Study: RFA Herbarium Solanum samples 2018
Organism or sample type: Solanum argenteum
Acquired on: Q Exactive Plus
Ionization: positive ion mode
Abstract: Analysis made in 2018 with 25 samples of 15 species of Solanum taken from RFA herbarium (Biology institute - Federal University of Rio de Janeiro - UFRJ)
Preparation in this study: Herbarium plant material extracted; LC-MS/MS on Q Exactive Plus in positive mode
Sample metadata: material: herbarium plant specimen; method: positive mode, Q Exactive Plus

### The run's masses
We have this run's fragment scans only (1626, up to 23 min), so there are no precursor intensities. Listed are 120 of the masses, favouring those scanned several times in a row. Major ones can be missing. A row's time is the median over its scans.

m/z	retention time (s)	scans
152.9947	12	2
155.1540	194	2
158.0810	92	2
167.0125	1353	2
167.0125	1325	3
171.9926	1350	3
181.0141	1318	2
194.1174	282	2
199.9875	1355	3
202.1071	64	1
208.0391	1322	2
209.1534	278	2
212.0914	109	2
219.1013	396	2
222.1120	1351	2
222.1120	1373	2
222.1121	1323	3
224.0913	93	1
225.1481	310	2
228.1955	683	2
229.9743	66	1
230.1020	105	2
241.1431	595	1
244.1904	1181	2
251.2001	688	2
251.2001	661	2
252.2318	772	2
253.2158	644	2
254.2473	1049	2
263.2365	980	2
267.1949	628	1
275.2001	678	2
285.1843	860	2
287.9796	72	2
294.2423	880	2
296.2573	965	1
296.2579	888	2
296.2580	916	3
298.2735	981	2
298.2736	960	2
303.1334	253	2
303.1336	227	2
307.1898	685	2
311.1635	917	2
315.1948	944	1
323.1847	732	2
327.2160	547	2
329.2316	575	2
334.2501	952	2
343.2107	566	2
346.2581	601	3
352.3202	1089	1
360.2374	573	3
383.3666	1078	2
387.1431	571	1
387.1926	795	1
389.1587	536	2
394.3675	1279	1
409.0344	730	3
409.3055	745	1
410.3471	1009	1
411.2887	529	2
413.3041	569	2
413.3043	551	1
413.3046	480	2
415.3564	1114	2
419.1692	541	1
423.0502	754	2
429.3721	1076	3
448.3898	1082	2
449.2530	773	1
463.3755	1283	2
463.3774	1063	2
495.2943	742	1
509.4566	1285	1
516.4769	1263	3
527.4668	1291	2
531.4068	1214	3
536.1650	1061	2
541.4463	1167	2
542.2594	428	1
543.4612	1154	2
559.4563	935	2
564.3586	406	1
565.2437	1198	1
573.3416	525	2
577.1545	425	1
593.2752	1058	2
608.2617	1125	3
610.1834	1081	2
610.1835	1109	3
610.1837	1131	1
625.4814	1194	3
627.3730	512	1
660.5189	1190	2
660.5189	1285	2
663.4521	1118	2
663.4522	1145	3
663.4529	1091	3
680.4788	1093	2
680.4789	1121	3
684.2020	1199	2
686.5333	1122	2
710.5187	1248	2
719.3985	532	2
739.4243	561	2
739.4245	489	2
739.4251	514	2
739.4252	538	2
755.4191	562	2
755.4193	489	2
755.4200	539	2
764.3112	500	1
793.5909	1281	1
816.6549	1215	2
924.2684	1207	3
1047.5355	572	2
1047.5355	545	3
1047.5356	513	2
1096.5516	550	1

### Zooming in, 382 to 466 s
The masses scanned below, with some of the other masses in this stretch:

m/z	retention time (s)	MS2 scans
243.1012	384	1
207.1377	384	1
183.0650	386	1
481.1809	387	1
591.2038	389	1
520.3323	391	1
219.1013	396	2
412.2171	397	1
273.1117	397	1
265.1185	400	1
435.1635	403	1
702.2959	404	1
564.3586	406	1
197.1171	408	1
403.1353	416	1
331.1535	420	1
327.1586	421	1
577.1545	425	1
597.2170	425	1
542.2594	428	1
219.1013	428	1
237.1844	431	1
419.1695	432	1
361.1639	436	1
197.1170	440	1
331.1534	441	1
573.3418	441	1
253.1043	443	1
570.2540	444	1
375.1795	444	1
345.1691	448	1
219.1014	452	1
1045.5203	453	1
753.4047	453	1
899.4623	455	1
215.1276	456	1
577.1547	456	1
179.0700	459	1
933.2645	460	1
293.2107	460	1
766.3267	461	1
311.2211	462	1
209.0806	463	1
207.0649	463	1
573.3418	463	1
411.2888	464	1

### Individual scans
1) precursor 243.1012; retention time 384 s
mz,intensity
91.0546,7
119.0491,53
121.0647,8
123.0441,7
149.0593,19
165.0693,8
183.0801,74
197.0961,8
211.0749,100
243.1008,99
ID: Level 3: related to the [M+H]+ ion of Rhapontigenin, COc1ccc(C=Cc2cc(O)cc(O)c2)cc1O, with -O (-15.9949 Da). So [M+H]+ of C15H14O3. The formula is firmer than the structure.
Annotated peaks: 243.1008 C15H15O3+ precursor; 211.0749 C14H11O2+ (loss of CH4O); 197.0961 C14H13O+ (loss of CH2O2); 183.0801 C13H11O+ (loss of C2H4O2); 165.0693 C13H9+ (loss of C2H6O3); 149.0593 C9H9O2+ (loss of C6H6O); 123.0441 C7H7O2+; 121.0647 C8H9O+; 119.0491 C8H7O+; 91.0546 C7H7+

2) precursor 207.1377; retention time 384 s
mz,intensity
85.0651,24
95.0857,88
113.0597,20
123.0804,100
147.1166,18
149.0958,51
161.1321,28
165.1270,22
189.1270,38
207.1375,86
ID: The ion is C13H19O2+. Estimated probability 1.00.
Annotated peaks: 207.1375 C13H19O2+ precursor; 189.1270 C13H17O+ (loss of H2O); 165.1270 C11H17O+ (loss of C2H2O); 161.1321 C12H17+ (loss of CH2O2); 149.0958 C10H13O+ (loss of C3H6O); 147.1166 C11H15+ (loss of C2H4O2); 123.0804 C8H11O+ (loss of C5H8O); 113.0597 C6H9O2+ (loss of C7H10); 95.0857 C7H11+; 85.0651 C5H9O+

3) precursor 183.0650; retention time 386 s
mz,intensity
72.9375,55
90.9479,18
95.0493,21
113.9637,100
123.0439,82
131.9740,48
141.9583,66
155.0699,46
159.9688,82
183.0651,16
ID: Ion C9H11O4+, likely [M+H]+ of C9H10O4; structure open. Much of the strong signal is not assigned to this ion.

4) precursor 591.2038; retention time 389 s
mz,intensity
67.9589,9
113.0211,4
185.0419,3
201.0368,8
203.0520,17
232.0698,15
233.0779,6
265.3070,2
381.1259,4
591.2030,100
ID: Ion C27H36NaO13+, likely [M+Na]+ of C27H36O13; structure open. Estimated probability 0.92.
Annotated peaks: 591.2030 C27H36NaO13+ precursor; 233.0779 C11H14NaO4+; 232.0698 C11H13NaO4+•; 203.0520 C6H12NaO6+; 201.0368 C6H10NaO6+; 185.0419 C6H10NaO5+; 113.0211 C3H6NaO3+
Chance of each structure for C27H36O13 [M+Na]+: 46% Guaiacylglycerol beta-sinapyl ether 7-O-glucoside, COc1cc(C(OC2OC(CO)C(O)C(O)C2O)C(CO)Oc2c(OC)cc(C=CCO)cc2OC)ccc1O; 13% COc1cc(C=CCO)ccc1OC(CO)C(OC1OC(CO)C(O)C(O)C1O)c1cc(OC)c(O)c(OC)c1; 6% Citrusin B, COc1cc(C(O)C(CO)Oc2c(OC)cc(C=CCO)cc2OC)ccc1OC1OC(CO)C(O)C(O)C1O; 35% other

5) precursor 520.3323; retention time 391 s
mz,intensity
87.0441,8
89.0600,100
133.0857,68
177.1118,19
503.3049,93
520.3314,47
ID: Formula C22H46O12, ion [M+NH4]+. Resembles undecaethylene glycol (OCCOCCOCCOCCOCCOCCOCCOCCOCCOCCOCCO) but not peak for peak; possibly an isomer.
Annotated peaks: 520.3314 C22H50NO12+ precursor; 503.3049 C22H47O12+ (loss of NH3); 177.1118 C8H17O4+; 133.0857 C6H13O3+; 89.0600 C4H9O2+; 87.0441 C4H7O2+

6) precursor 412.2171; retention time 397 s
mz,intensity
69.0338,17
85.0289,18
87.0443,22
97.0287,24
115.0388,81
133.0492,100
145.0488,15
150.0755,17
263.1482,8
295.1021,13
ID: [M+NH4]+ of C17H30O10; a weak lead is CC(C)=CCCOC1OC(COC2OCC(O)(CO)C2O)C(O)C(O)C1O or something close to it. Estimated probability 0.52.
Annotated peaks: 295.1021 C11H19O9+; 263.1482 C12H23O6+; 150.0755 C5H12NO4+; 145.0488 C6H9O4+; 133.0492 C5H9O4+; 115.0388 C5H7O3+; 97.0287 C5H5O2+; 87.0443 C4H7O2+; 85.0289 C4H5O2+; 69.0338 C4H5O+

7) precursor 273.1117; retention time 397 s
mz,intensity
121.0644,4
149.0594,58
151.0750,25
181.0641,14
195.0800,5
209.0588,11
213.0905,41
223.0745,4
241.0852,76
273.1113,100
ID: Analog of Rhapontigenin (COc1ccc(C=Cc2cc(O)cc(O)c2)cc1O); mass difference +14.0157, +CH2. Likely C16H16O4, observed as [M+H]+. The link is tentative.
Annotated peaks: 273.1113 C16H17O4+ precursor; 241.0852 C15H13O3+ (loss of CH4O); 223.0745 C15H11O2+; 213.0905 C14H13O2+ (loss of C2H4O2); 209.0588 C14H9O2+; 195.0800 C14H11O+ (loss of C2H6O3); 181.0641 C13H9O+ (loss of C3H8O3); 151.0750 C9H11O2+; 149.0594 C9H9O2+; 121.0644 C8H9O+

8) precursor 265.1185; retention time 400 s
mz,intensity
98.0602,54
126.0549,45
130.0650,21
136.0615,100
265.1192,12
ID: Fragments with one fitting formula: 136.0615 C5H6N5+, 130.0650 C9H8N+, 126.0549 C6H8NO2+, 98.0602 C5H8NO+. Commonly read as 136.0615 (protonated adenine), 130.0650 (indole methylene), though other structures fit. Formula: undetermined. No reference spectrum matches.

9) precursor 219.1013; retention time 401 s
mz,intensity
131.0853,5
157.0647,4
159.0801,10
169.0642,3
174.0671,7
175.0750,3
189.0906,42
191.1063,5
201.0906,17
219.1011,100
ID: The ion is C13H15O3+. Estimated probability 1.00.
Annotated peaks: 219.1011 C13H15O3+ precursor; 201.0906 C13H13O2+ (loss of H2O); 191.1063 C12H15O2+ (loss of CO); 189.0906 C12H13O2+ (loss of CH2O); 175.0750 C11H11O2+ (loss of C2H4O); 174.0671 C11H10O2+•; 169.0642 C12H9O+; 159.0801 C11H11O+ (loss of C2H4O2); 157.0647 C11H9O+ (loss of C2H6O2); 131.0853 C10H11+ (loss of C3H4O3)

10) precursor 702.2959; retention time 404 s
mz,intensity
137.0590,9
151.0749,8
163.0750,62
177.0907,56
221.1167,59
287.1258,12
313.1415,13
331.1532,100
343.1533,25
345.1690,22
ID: Ion C32H48NO16+, likely [M+NH4]+ of C32H44O16; structure open. Estimated probability 0.98. Class: 2-arylbenzofuran flavonoids.
Annotated peaks: 345.1690 C20H25O5+; 343.1533 C20H23O5+; 331.1532 C19H23O5+; 221.1167 C13H17O3+; 177.0907 C11H13O2+; 163.0750 C10H11O2+; 151.0749 C9H11O2+; 137.0590 C8H9O2+

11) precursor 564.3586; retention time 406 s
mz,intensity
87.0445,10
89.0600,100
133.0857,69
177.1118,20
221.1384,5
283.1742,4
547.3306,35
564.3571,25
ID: dodecaethylene glycol, C24H50O13, [M+NH4]+, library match (level 2). SMILES OCCOCCOCCOCCOCCOCCOCCOCCOCCOCCOCCOCCO.
Annotated peaks: 564.3571 C24H54NO13+ precursor; 547.3306 C24H51O13+ (loss of NH3); 221.1384 C10H21O5+ (piece *CCOCCOCCOCCOCCO); 177.1118 C8H17O4+ (piece *CCOCCOCCOCCO); 133.0857 C6H13O3+ (piece *CCOCCOCCO); 89.0600 C4H9O2+ (piece *CCOCCO); 87.0445 C4H7O2+

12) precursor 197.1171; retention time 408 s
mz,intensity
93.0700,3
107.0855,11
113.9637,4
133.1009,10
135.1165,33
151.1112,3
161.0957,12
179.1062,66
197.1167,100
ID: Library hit: Loliolide; C11H16O3; [M+H]+; CC1(C)CC(O)CC2(C)OC(=O)C=C12. A positional isomer or stereoisomer could give the same spectrum.
Annotated peaks: 197.1167 C11H17O3+ precursor; 179.1062 C11H15O2+ (loss of H2O); 161.0957 C11H13O+ (loss of 2 H2O); 151.1112 C10H15O+ (loss of CH2O2); 135.1165 C10H15+ (loss of CH2O3); 133.1009 C10H13+ (loss of CH2O2 + H2O); 107.0855 C8H11+ (loss of C3H6O3); 93.0700 C7H9+

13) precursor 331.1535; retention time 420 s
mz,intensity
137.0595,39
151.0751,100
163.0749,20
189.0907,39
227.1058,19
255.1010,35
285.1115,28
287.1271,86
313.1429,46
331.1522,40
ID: The ion is C19H23O5+. Estimated probability 1.00.
Annotated peaks: 331.1522 C19H23O5+ precursor; 313.1429 C19H21O4+ (loss of H2O); 287.1271 C17H19O4+ (loss of C2H4O); 285.1115 C17H17O4+ (loss of C2H6O); 255.1010 C16H15O3+ (loss of C3H8O2); 227.1058 C15H15O2+; 189.0907 C12H13O2+; 163.0749 C10H11O2+; 151.0751 C9H11O2+; 137.0595 C8H9O2+
Chance of each structure for C19H22O5 [M+H]+: 8% Tetrahydrosappanone A Trimethyl Ether, COc1ccc2c(c1)OCC(Cc1ccc(OC)c(OC)c1)C2O; 7% COc1cc(C2Cc3cc(CCCO)cc(OC)c3O2)ccc1O (in silico); 4% Fragransol B, COc1cc(C2Oc3c(OC)cc(CCO)cc3C2C)ccc1O; 81% other

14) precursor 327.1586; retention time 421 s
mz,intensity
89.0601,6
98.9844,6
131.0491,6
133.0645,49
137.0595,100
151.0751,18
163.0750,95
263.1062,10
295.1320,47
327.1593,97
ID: The ion is C20H23O4+. Estimated probability 1.00.
Annotated peaks: 327.1593 C20H23O4+ precursor; 295.1320 C19H19O3+ (loss of CH4O); 263.1062 C18H15O2+; 163.0750 C10H11O2+; 151.0751 C9H11O2+; 137.0595 C8H9O2+; 133.0645 C9H9O+; 131.0491 C9H7O+

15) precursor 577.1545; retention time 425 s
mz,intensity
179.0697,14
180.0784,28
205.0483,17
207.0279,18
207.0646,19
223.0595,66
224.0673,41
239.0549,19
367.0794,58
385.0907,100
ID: Ion C27H29O14+, likely [M+H]+ of C27H28O14; structure open. Estimated probability 0.93. Class: Organooxygen compounds.
Annotated peaks: 385.0907 C20H17O8+; 239.0549 C11H11O6+; 224.0673 C11H12O5+•; 223.0595 C11H11O5+; 207.0646 C11H11O4+; 207.0279 C10H7O5+; 205.0483 C11H9O4+; 180.0784 C10H12O3+•; 179.0697 C10H11O3+

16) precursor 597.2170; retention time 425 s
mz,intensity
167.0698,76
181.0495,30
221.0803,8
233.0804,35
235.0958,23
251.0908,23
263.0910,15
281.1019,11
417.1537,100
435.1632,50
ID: [M+H]+ of C28H36O14; a weak lead is COc1cc(C(=O)C2COC(c3cc(OC)c(OC4OC(CO)C(O)C(O)C4O)c(OC)c3)C2CO)cc(OC)c1O or something close to it. Estimated probability 0.51. Class: Lignan glycosides.
Annotated peaks: 435.1632 C22H27O9+; 417.1537 C22H25O8+; 281.1019 C14H17O6+; 263.0910 C14H15O5+; 251.0908 C13H15O5+; 235.0958 C13H15O4+; 233.0804 C13H13O4+; 221.0803 C12H13O4+; 181.0495 C9H9O4+; 167.0698 C9H11O3+

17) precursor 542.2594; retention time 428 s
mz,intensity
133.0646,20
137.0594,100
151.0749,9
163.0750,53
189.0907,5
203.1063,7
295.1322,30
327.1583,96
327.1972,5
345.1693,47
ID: [M+NH4]+ of C26H36O11; a weak lead is Secoisolariciresinol monoglucoside, COc1cc(CC(CO)C(COC2OC(CO)C(O)C(O)C2O)Cc2ccc(O)c(OC)c2)ccc1O or something close to it. Estimated probability 0.52.
Annotated peaks: 345.1693 C20H25O5+; 295.1322 C19H19O3+; 203.1063 C13H15O2+; 189.0907 C12H13O2+; 163.0750 C10H11O2+; 151.0749 C9H11O2+; 137.0594 C8H9O2+; 133.0646 C9H9O+
Chance of each structure for C26H36O11 [M+NH4]+: 41% Secoisolariciresinol monoglucoside, COc1cc(CC(CO)C(COC2OC(CO)C(O)C(O)C2O)Cc2ccc(O)c(OC)c2)ccc1O; 7% COc1cc(CC(CO)C(CO)Cc2ccc(OC3OC(CO)C(O)C(O)C3O)c(OC)c2)ccc1O; 52% other

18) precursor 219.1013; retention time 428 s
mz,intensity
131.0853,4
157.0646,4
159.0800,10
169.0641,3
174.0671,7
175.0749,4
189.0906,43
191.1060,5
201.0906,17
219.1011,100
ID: The ion is C13H15O3+. Estimated probability 1.00.
Annotated peaks: 219.1011 C13H15O3+ precursor; 201.0906 C13H13O2+ (loss of H2O); 191.1060 C12H15O2+ (loss of CO); 189.0906 C12H13O2+ (loss of CH2O); 175.0749 C11H11O2+ (loss of C2H4O); 174.0671 C11H10O2+•; 169.0641 C12H9O+; 159.0800 C11H11O+ (loss of C2H4O2); 157.0646 C11H9O+ (loss of C2H6O2); 131.0853 C10H11+ (loss of C3H4O3)

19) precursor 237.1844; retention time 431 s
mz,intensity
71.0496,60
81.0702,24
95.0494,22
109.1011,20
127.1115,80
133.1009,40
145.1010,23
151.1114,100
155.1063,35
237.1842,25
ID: The ion is C15H25O2+. Estimated probability 1.00.
Annotated peaks: 237.1842 C15H25O2+ precursor; 155.1063 C9H15O2+ (loss of C6H10); 151.1114 C10H15O+ (loss of C5H10O); 133.1009 C10H13+; 127.1115 C8H15O+; 109.1011 C8H13+; 95.0494 C6H7O+; 81.0702 C6H9+; 71.0496 C4H7O+

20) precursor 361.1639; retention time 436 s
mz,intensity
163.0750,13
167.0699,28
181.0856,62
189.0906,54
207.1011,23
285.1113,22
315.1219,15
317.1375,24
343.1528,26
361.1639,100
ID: The ion is C20H25O6+. Estimated probability 1.00.
Annotated peaks: 361.1639 C20H25O6+ precursor; 343.1528 C20H23O5+ (loss of H2O); 317.1375 C18H21O5+ (loss of C2H4O); 315.1219 C18H19O5+ (loss of C2H6O); 285.1113 C17H17O4+ (loss of C3H8O2); 207.1011 C12H15O3+; 189.0906 C12H13O2+; 181.0856 C10H13O3+; 167.0699 C9H11O3+; 163.0750 C10H11O2+

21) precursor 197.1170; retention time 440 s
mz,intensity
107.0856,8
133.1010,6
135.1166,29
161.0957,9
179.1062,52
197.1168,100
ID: Putatively Loliolide (C11H16O3, [M+H]+): CC1(C)CC(O)CC2(C)OC(=O)C=C12.
Annotated peaks: 197.1168 C11H17O3+ precursor; 179.1062 C11H15O2+ (loss of H2O); 161.0957 C11H13O+ (loss of 2 H2O); 135.1166 C10H15+ (loss of CH2O3); 133.1010 C10H13+ (loss of CH2O2 + H2O); 107.0856 C8H11+ (loss of C3H6O3)

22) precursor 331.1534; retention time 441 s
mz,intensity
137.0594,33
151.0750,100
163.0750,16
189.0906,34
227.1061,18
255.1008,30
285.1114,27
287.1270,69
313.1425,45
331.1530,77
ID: The ion is C19H23O5+. Estimated probability 1.00.
Annotated peaks: 331.1530 C19H23O5+ precursor; 313.1425 C19H21O4+ (loss of H2O); 287.1270 C17H19O4+ (loss of C2H4O); 285.1114 C17H17O4+ (loss of C2H6O); 255.1008 C16H15O3+ (loss of C3H8O2); 227.1061 C15H15O2+; 189.0906 C12H13O2+; 163.0750 C10H11O2+; 151.0750 C9H11O2+; 137.0594 C8H9O2+

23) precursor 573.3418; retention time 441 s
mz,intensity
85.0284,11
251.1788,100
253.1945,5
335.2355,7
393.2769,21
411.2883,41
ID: The ion is C33H49O8+. Estimated probability 0.98.
Annotated peaks: 411.2883 C27H39O3+; 253.1945 C19H25+; 251.1788 C19H23+; 85.0284 C4H5O2+

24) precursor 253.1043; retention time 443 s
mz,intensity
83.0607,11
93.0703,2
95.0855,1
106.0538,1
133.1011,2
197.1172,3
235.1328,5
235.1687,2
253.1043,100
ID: The ion is C11H18NaO5+. This ion alone may not settle the call.

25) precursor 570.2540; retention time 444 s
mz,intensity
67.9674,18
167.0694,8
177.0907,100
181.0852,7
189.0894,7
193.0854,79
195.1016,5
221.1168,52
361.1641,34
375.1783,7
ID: [M+NH4]+ of C27H36O12; a weak lead is COc1cc(C2Oc3c(OC)cc(CCCO)cc3C2COC2OC(CO)C(O)C(O)C2O)cc(OC)c1O or something close to it. Estimated probability 0.52.
Annotated peaks: 361.1641 C20H25O6+; 221.1168 C13H17O3+; 195.1016 C11H15O3+; 193.0854 C11H13O3+; 181.0852 C10H13O3+; 177.0907 C11H13O2+; 167.0694 C9H11O3+
Chance of each structure for C27H36O12 [M+NH4]+: 25% COc1cc(C2Oc3c(OC)cc(CCCO)cc3C2COC2OC(CO)C(O)C(O)C2O)cc(OC)c1O; 75% other

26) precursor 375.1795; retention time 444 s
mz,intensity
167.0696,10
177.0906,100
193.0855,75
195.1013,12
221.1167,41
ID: Ion C21H27O6+, likely [M+H]+ of C21H26O6; structure open. Estimated probability 0.79.
Annotated peaks: 221.1167 C13H17O3+; 195.1013 C11H15O3+; 193.0855 C11H13O3+; 177.0906 C11H13O2+; 167.0696 C9H11O3+
Chance of each structure for C21H26O6 [M+H]+: 5% Hexahydrocurcumin, COc1cc(CCC(=O)CC(O)CCc2ccc(O)c(OC)c2)ccc1O; 4% CC=Cc1cc(OC)c(O)c(C(CO)Cc2cc(OC)c(O)c(OC)c2)c1; 4% COc1cc(C2Oc3c(OC)cc(CCCO)cc3C2C)cc(OC)c1O (in silico); 87% other

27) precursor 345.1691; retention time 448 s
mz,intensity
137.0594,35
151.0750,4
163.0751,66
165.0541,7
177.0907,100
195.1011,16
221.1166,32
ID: The ion is C20H25O5+. Estimated probability 1.00.
Annotated peaks: 221.1166 C13H17O3+; 195.1011 C11H15O3+; 177.0907 C11H13O2+; 165.0541 C9H9O3+; 163.0751 C10H11O2+; 151.0750 C9H11O2+; 137.0594 C8H9O2+

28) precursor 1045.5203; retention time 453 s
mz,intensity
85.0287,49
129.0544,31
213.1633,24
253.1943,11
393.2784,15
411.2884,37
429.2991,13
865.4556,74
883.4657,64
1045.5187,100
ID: The ion is C51H81O22+. Estimated probability 1.00.
Annotated peaks: 1045.5187 C51H81O22+ precursor; 883.4657 C45H71O17+; 865.4556 C45H69O16+; 429.2991 C27H41O4+; 411.2884 C27H39O3+; 393.2784 C27H37O2+; 253.1943 C19H25+; 213.1633 C16H21+; 129.0544 C6H9O3+; 85.0287 C4H5O2+

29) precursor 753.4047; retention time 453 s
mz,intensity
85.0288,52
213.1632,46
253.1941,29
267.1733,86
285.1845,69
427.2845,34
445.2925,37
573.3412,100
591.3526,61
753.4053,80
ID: Best ion formula, uncertain: C39H61O14+. Estimated probability 0.80.
Annotated peaks: 753.4053 C39H61O14+ precursor; 591.3526 C33H51O9+; 573.3412 C33H49O8+; 427.2845 C27H39O4+; 285.1845 C19H25O2+; 267.1733 C19H23O+; 253.1941 C19H25+; 213.1632 C16H21+; 85.0288 C4H5O2+

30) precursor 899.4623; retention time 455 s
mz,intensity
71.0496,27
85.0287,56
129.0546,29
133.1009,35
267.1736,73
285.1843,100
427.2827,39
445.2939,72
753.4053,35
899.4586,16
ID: Ion C45H71O18+, likely [M+H]+ of C45H70O18; structure open. Estimated probability 0.82. Class: Steroids and steroid derivatives.
Annotated peaks: 899.4586 C45H71O18+ precursor; 753.4053 C39H61O14+; 445.2939 C27H41O5+; 427.2827 C27H39O4+; 285.1843 C19H25O2+; 267.1736 C19H23O+; 133.1009 C10H13+; 129.0546 C6H9O3+; 85.0287 C4H5O2+; 71.0496 C4H7O+

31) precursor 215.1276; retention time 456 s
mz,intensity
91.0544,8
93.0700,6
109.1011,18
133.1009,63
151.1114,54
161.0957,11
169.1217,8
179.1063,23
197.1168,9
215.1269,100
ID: Tentatively the lipid FA 11:2;O2 (C11H18O4, [M+H]+). Estimated probability 0.59.
Annotated peaks: 215.1269 C11H19O4+ precursor; 197.1168 C11H17O3+ (loss of H2O); 179.1063 C11H15O2+ (loss of 2 H2O); 169.1217 C10H17O2+ (loss of CH2O2); 161.0957 C11H13O+ (loss of 3 H2O); 151.1114 C10H15O+ (loss of CH2O2 + H2O); 133.1009 C10H13+; 109.1011 C8H13+; 93.0700 C7H9+; 91.0544 C7H7+

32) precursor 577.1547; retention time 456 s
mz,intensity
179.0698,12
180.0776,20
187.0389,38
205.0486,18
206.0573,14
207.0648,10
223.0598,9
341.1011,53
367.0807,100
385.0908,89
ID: Ion C27H29O14+, likely [M+H]+ of C27H28O14; structure open. Estimated probability 0.93.
Annotated peaks: 385.0908 C20H17O8+; 367.0807 C20H15O7+; 341.1011 C19H17O6+; 223.0598 C11H11O5+; 207.0648 C11H11O4+; 206.0573 C11H10O4+•; 205.0486 C11H9O4+; 187.0389 C11H7O3+; 180.0776 C10H12O3+•; 179.0698 C10H11O3+

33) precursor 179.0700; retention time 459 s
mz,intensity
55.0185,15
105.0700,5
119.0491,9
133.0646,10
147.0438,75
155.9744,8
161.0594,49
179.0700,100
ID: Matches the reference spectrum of Coniferyl aldehyde. Formula C10H10O3, ion [M+H]+, structure COc1cc(C=CC=O)ccc1O.
Annotated peaks: 179.0700 C10H11O3+ precursor; 161.0594 C10H9O2+ (loss of H2O); 147.0438 C9H7O2+ coumaroyl acylium; 133.0646 C9H9O+ (loss of CH2O2); 119.0491 C8H7O+ (loss of C2H4O2); 105.0700 C8H9+ (loss of C2H2O3); 55.0185 C3H3O+

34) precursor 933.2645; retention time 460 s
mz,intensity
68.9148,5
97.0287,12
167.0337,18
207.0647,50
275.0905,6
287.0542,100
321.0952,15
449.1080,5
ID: The ion is C43H49O23+. Estimated probability 0.98. Class: Flavonoids.
Annotated peaks: 449.1080 C21H21O11+; 287.0542 C15H11O6+; 275.0905 C15H15O5+; 207.0647 C11H11O4+; 167.0337 C8H7O4+; 97.0287 C5H5O2+

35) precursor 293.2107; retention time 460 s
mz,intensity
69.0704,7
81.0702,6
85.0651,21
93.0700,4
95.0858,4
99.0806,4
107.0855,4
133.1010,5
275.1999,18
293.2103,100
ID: The ion is C18H29O3+. Estimated probability 1.00.
Annotated peaks: 293.2103 C18H29O3+ precursor; 275.1999 C18H27O2+ (loss of H2O); 133.1010 C10H13+; 107.0855 C8H11+; 99.0806 C6H11O+; 95.0858 C7H11+; 93.0700 C7H9+; 85.0651 C5H9O+; 81.0702 C6H9+; 69.0704 C5H9+

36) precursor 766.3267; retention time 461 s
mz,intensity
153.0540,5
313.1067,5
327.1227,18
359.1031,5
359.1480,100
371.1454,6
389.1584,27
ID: Ion C37H52NO16+, likely [M+NH4]+ of C37H48O16; structure open. Estimated probability 0.96.
Annotated peaks: 389.1584 C21H25O7+; 359.1480 C20H23O6+; 327.1227 C19H19O5+; 313.1067 C18H17O5+; 153.0540 C8H9O3+

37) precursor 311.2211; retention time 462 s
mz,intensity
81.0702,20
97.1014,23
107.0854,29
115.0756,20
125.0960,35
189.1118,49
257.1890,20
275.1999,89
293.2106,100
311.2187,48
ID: The ion is C18H31O4+. Estimated probability 1.00.
Annotated peaks: 311.2187 C18H31O4+ precursor; 293.2106 C18H29O3+ (loss of H2O); 275.1999 C18H27O2+ (loss of 2 H2O); 257.1890 C18H25O+ (loss of 3 H2O); 189.1118 C9H17O4+; 125.0960 C8H13O+; 115.0756 C6H11O2+; 107.0854 C8H11+; 97.1014 C7H13+; 81.0702 C6H9+

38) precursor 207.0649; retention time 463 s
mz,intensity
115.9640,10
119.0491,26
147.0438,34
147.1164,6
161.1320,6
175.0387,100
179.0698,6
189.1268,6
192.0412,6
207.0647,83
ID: The ion is C11H11O4+. Estimated probability 1.00. Class: Cinnamic acids and derivatives.
Annotated peaks: 207.0647 C11H11O4+ precursor; 179.0698 C10H11O3+ (loss of CO); 175.0387 C10H7O3+ (loss of CH4O); 147.0438 C9H7O2+ (loss of C2H4O2); 119.0491 C8H7O+ (loss of C3H4O3)

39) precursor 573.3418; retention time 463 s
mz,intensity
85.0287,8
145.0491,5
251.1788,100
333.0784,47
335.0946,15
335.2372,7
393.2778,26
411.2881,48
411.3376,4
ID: The ion is C33H49O8+. Estimated probability 0.98.
Annotated peaks: 411.2881 C27H39O3+; 393.2778 C27H37O2+; 335.2372 C24H31O+; 251.1788 C19H23+; 145.0491 C6H9O4+; 85.0287 C4H5O2+

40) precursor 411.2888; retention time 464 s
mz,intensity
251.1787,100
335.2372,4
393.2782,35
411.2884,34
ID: The ion is C27H39O3+. Estimated probability 0.98.
Annotated peaks: 411.2884 C27H39O3+ precursor; 393.2782 C27H37O2+ (loss of H2O); 335.2372 C24H31O+ (loss of C3H8O2); 251.1787 C19H23+

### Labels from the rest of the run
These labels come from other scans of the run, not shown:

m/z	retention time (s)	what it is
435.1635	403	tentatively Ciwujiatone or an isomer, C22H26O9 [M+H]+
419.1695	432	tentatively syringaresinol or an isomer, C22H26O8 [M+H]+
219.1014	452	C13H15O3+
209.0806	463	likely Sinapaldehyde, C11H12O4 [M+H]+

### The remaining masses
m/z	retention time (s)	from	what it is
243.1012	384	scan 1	probably C15H14O3 [M+H]+
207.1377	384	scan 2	C13H19O2+
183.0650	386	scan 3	probably C9H10O4 [M+H]+ (the spectrum may be mixed)
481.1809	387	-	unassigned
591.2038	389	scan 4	probably C27H36O13 [M+Na]+
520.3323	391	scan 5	tentatively undecaethylene glycol or an isomer, C22H46O12 [M+NH4]+, usually a lab contaminant
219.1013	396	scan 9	C13H15O3+
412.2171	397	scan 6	tentatively CC(C)=CCCOC1OC(COC2OCC(O)(CO)C2O)C(O)C(O)C1O or an isomer, C17H30O10 [M+NH4]+
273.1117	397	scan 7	probably C16H16O4 [M+H]+
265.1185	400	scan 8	unassigned
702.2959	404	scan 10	probably C32H44O16 [M+NH4]+
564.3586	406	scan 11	putatively dodecaethylene glycol, C24H50O13 [M+NH4]+, usually a lab contaminant
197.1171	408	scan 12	putatively Loliolide, C11H16O3 [M+H]+
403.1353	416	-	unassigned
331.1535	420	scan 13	C19H23O5+
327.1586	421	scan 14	C20H23O4+
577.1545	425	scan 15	probably C27H28O14 [M+H]+
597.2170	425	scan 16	tentatively COc1cc(C(=O)C2COC(c3cc(OC)c(OC4OC(CO)C(O)C(O)C4O)c(OC)c3)C2CO)cc(OC)c1O or an isomer, C28H36O14 [M+H]+
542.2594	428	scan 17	tentatively Secoisolariciresinol monoglucoside or an isomer, C26H36O11 [M+NH4]+
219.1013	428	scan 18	C13H15O3+
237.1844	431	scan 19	C15H25O2+
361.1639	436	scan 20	C20H25O6+
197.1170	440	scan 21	putatively Loliolide, C11H16O3 [M+H]+
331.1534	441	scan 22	C19H23O5+
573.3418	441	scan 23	C33H49O8+
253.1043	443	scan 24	probably C11H18NaO5+
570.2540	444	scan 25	tentatively COc1cc(C2Oc3c(OC)cc(CCCO)cc3C2COC2OC(CO)C(O)C(O)C2O)cc(OC)c1O or an isomer, C27H36O12 [M+NH4]+
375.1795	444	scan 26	probably C21H26O6 [M+H]+
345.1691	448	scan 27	C20H25O5+
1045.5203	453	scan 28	C51H81O22+
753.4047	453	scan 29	tentatively C39H61O14+
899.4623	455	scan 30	probably C45H70O18 [M+H]+
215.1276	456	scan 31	tentatively FA 11:2;O2, C11H18O4 [M+H]+
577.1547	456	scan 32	probably C27H28O14 [M+H]+
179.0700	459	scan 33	putatively Coniferyl aldehyde, C10H10O3 [M+H]+
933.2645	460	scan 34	C43H49O23+
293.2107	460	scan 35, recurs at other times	C18H29O3+ (perhaps background, or a peak's tail)
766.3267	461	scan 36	probably C37H48O16 [M+NH4]+
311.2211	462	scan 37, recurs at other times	C18H31O4+ (perhaps background, or a peak's tail)
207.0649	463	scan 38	C11H11O4+
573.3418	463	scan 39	C33H49O8+
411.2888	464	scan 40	C27H39O3+